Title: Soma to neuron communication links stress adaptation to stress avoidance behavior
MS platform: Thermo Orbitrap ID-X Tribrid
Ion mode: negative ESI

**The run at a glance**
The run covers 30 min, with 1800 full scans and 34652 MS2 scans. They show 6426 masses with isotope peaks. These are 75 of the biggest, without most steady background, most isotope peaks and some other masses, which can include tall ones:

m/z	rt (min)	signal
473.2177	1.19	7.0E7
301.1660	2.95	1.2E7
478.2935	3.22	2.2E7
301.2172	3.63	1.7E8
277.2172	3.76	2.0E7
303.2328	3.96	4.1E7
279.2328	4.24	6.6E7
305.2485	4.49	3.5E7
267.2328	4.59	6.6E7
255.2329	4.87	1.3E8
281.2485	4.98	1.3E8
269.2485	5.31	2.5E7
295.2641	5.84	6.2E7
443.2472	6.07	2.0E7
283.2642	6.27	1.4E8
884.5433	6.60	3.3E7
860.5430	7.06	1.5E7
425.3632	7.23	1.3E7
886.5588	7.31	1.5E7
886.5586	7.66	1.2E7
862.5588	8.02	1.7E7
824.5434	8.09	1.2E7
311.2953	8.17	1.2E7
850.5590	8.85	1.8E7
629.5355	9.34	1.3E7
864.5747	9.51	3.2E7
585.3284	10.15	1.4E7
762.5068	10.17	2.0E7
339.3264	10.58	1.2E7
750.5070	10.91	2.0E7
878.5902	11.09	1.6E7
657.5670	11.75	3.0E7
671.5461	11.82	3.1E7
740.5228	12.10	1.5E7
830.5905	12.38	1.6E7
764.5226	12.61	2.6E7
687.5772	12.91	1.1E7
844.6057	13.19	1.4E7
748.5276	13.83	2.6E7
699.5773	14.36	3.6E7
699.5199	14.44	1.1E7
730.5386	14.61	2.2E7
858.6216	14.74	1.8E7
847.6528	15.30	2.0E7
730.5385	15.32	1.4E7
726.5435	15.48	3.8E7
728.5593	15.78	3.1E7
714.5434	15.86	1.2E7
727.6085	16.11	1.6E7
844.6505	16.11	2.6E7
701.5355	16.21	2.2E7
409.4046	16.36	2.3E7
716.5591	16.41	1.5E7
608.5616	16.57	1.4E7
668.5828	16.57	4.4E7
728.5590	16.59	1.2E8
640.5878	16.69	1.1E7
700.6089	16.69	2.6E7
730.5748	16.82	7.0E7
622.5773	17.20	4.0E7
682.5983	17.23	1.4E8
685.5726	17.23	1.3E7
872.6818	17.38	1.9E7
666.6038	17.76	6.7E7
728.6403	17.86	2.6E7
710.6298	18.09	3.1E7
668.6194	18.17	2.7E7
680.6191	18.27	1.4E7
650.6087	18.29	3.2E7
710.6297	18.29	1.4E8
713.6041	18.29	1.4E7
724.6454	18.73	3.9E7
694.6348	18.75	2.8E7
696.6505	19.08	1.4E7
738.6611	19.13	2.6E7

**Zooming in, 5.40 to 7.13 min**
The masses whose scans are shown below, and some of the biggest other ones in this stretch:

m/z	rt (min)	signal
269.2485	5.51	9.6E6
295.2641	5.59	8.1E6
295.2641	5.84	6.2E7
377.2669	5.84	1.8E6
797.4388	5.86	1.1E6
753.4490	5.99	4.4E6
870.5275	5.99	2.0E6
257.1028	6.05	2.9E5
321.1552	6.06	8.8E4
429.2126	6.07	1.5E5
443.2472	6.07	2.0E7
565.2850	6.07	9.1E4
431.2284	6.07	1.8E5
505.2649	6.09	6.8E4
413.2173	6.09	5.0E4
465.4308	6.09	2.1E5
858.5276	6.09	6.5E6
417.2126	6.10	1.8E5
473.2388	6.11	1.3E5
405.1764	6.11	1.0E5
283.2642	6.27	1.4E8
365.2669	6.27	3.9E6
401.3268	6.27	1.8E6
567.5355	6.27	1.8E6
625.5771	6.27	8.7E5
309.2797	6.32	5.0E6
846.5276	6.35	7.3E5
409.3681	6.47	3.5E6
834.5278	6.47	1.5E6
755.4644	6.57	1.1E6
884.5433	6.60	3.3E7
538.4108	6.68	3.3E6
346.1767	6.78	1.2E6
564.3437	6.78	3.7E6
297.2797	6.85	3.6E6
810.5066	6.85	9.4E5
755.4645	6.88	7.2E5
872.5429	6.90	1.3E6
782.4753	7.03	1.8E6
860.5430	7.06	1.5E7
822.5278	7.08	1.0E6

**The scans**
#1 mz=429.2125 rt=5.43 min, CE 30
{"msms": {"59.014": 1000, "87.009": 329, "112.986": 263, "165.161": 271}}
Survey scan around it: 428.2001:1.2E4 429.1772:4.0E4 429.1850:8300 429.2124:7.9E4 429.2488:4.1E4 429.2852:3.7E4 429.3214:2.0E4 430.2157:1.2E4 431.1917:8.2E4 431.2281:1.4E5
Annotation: Ion formula C21H33O9-; adduct and structure open. A better scan would help confirm this. Confidence 0.93. The spectrum may be mixed.
Annotated peaks: 59.014: C2H3O2-; 87.009: C3H3O3-

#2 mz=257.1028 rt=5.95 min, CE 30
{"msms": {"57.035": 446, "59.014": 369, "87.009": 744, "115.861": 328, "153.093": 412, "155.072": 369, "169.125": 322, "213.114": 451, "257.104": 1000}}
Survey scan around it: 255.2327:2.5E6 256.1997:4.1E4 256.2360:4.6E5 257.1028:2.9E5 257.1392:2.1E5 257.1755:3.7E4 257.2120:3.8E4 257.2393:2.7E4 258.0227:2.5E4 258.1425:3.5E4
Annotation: Ion formula C12H17O6-; adduct and structure open. Confidence 0.99.
Annotated peaks: 57.035: C3H5O-; 59.014: C2H3O2-; 87.009: C3H3O3-; 153.093: C9H13O2-; 213.114: C11H17O4- loss of CO2; 257.104: C12H17O6- precursor

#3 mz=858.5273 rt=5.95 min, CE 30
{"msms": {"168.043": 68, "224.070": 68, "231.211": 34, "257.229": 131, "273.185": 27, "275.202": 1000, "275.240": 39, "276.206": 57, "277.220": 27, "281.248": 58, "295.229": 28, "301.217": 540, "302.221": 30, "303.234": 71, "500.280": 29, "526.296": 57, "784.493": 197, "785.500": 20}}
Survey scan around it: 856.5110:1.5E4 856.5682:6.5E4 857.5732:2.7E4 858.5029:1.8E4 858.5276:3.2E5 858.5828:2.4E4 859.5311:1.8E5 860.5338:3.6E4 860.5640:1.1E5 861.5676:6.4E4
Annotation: Level 3: PC 18:4_20:5 | C46H74NO8P | [M+CH3COO]-.
Annotated peaks: 168.043: C4H11NO4P-; 224.070: C7H15NO5P-; 275.202: C18H27O2-; 281.248: C18H33O2-; 301.217: C20H29O2-; 784.493: C45H71NO8P- loss of C3H6O2

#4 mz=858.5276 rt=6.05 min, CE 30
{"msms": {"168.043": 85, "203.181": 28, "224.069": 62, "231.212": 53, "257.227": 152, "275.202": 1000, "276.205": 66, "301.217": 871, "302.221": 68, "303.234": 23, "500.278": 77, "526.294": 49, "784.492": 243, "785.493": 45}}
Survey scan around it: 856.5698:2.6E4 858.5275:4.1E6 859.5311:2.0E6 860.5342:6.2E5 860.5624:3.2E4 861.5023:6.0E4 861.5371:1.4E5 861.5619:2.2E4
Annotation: [M+CH3COO]- of PC 18:4_20:5, C46H74NO8P (rule-based lipid annotation).
Annotated peaks: 168.043: C4H11NO4P-; 224.069: C7H15NO5P-; 231.212: C17H27-; 257.227: C19H29-; 275.202: C18H27O2-; 301.217: C20H29O2-; 500.278: C25H43NO7P-; 526.294: C27H45NO7P-; 784.492: C45H71NO8P- loss of C3H6O2

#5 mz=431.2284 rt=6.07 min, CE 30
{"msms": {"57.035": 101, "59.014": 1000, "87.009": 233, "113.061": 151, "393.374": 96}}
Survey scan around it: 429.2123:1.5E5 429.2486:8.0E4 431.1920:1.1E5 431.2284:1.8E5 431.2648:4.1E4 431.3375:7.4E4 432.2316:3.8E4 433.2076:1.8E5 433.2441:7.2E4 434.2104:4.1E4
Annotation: Ion formula C21H35O9-; adduct and structure open. Confidence 1.00.
Annotated peaks: 57.035: C3H5O-; 59.014: C2H3O2-; 87.009: C3H3O3-; 113.061: C6H9O2-

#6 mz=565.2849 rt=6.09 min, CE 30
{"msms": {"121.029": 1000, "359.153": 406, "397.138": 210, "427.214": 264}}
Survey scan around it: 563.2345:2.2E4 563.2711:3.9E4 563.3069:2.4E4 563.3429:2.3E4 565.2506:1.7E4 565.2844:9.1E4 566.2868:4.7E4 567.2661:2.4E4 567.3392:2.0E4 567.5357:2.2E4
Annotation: Tentative composition C26H45O13-. This ion alone may not settle the call. Confidence 0.55.
Annotated peaks: 121.029: C7H5O2-

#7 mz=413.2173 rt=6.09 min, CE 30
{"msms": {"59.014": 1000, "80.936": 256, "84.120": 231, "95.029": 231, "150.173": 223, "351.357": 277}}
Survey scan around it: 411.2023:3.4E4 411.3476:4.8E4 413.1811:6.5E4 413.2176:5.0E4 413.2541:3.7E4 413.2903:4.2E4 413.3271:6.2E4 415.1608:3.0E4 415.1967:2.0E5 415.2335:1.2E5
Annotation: Ion formula C21H33O8-; adduct and structure open. A better scan would help confirm this. Much of the strong signal is not assigned to this ion. The spectrum may be mixed.

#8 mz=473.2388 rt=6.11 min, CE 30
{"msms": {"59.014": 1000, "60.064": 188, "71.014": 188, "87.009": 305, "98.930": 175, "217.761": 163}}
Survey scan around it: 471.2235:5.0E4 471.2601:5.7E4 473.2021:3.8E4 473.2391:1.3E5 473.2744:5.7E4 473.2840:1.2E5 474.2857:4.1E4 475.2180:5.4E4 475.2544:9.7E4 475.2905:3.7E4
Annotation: Tentative composition C23H37O10-. A better scan would help confirm this. Confidence 0.71. The spectrum may be mixed.
Annotated peaks: 59.014: C2H3O2-; 71.014: C3H3O2-; 87.009: C3H3O3-

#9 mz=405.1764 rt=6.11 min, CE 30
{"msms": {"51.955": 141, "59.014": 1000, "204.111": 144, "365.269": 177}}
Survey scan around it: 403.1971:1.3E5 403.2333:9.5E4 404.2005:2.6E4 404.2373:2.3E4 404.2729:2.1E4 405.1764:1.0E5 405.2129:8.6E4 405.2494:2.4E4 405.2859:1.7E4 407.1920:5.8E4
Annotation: Ion formula C18H29O10-; adduct and structure open. A better scan would help confirm this. Confidence 0.95. The spectrum may be mixed.
Annotated peaks: 59.014: C2H3O2-

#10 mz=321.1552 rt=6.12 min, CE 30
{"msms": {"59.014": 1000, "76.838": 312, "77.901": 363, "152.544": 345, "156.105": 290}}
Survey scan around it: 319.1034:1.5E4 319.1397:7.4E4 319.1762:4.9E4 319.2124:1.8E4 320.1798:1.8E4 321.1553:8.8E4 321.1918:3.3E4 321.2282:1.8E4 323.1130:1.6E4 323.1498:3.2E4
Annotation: Tentative composition C14H25O8-. Much of the strong signal is not assigned to this ion.

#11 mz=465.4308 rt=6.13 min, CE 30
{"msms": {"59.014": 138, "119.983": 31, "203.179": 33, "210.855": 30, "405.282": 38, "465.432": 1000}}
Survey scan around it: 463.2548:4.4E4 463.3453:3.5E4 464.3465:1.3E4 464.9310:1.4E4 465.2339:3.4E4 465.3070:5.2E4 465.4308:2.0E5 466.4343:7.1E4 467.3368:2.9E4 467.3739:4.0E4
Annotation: Tentative composition C30H57O3-. A better scan would help confirm this. Confidence 0.71.
Annotated peaks: 59.014: C2H3O2-; 465.432: C30H57O3- precursor

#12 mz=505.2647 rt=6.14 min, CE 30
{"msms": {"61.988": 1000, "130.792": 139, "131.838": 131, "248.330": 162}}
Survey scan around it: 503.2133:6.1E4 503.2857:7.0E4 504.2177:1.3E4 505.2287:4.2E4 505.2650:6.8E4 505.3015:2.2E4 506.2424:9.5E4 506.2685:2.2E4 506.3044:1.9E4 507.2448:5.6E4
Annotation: Tentative composition C24H41O11-. This ion alone may not settle the call. Much of the strong signal is not assigned to this ion.

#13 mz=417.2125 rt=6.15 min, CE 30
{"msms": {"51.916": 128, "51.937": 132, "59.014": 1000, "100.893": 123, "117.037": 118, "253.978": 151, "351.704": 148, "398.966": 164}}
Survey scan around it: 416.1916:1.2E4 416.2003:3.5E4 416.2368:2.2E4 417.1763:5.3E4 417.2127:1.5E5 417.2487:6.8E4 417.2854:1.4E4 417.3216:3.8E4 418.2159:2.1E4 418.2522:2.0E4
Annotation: Ion formula C20H33O9-; adduct and structure open. A better scan would help confirm this. Confidence 0.96. The spectrum may be mixed.
Annotated peaks: 59.014: C2H3O2-

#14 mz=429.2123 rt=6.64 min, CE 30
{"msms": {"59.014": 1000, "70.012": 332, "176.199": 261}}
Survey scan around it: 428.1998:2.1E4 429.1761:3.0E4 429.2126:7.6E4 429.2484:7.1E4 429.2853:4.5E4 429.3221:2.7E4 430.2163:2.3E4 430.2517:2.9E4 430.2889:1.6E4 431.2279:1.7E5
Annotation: Tentative composition C21H33O9-. A better scan would help confirm this. Confidence 0.81. The spectrum may be mixed.
Annotated peaks: 59.014: C2H3O2-

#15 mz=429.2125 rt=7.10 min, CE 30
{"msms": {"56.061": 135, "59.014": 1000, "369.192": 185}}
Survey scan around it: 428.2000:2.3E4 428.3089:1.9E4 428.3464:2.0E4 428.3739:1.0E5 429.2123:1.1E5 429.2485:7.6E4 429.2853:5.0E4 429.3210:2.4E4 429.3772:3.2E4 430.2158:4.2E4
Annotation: Ion formula C21H33O9-; adduct and structure open. Confidence 0.92.
Annotated peaks: 59.014: C2H3O2-; 369.192: C19H29O7- loss of C2H4O2

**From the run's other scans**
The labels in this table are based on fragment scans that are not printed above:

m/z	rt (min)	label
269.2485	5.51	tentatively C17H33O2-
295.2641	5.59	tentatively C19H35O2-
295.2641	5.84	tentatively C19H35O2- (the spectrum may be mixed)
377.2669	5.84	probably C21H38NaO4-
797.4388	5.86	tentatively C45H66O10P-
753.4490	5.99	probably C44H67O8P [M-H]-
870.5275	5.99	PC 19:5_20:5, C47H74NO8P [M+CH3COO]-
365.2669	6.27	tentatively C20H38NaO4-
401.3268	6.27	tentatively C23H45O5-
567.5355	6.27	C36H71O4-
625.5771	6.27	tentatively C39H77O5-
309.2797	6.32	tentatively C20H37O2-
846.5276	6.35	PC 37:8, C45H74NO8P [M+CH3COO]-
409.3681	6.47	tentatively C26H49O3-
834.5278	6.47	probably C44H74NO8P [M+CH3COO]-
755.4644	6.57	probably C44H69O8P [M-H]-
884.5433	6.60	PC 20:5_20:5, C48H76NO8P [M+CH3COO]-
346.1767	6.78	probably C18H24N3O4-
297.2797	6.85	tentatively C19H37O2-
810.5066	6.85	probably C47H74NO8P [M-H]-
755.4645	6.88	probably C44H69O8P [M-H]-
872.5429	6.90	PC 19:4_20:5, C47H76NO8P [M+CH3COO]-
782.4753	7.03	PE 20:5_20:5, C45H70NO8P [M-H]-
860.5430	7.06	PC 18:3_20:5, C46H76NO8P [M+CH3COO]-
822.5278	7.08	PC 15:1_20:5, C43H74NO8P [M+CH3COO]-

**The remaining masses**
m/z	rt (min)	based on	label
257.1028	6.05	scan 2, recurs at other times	C12H17O6- (perhaps background, or a peak's tail)
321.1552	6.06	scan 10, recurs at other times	tentatively C14H25O8- (the spectrum may be mixed) (perhaps background, or a peak's tail)
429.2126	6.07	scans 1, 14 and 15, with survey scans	probably an isotope peak of 427.2147, and not the ion that its scan alone suggests
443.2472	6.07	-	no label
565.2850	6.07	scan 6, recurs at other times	tentatively C26H45O13- (perhaps background, or a peak's tail)
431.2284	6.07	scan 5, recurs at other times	C21H35O9- (perhaps background, or a peak's tail)
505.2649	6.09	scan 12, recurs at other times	tentatively C24H41O11- (the spectrum may be mixed) (perhaps background, or a peak's tail)
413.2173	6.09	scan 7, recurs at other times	probably C21H33O8- (the spectrum may be mixed) (perhaps background, or a peak's tail)
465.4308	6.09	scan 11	tentatively C30H57O3-
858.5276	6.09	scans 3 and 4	PC 18:4_20:5, C46H74NO8P [M+CH3COO]-
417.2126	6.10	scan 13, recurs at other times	probably C20H33O9- (the spectrum may be mixed) (perhaps background, or a peak's tail)
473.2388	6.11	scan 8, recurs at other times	tentatively C23H37O10- (the spectrum may be mixed) (perhaps background, or a peak's tail)
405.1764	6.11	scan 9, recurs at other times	probably C18H29O10- (the spectrum may be mixed) (perhaps background, or a peak's tail)
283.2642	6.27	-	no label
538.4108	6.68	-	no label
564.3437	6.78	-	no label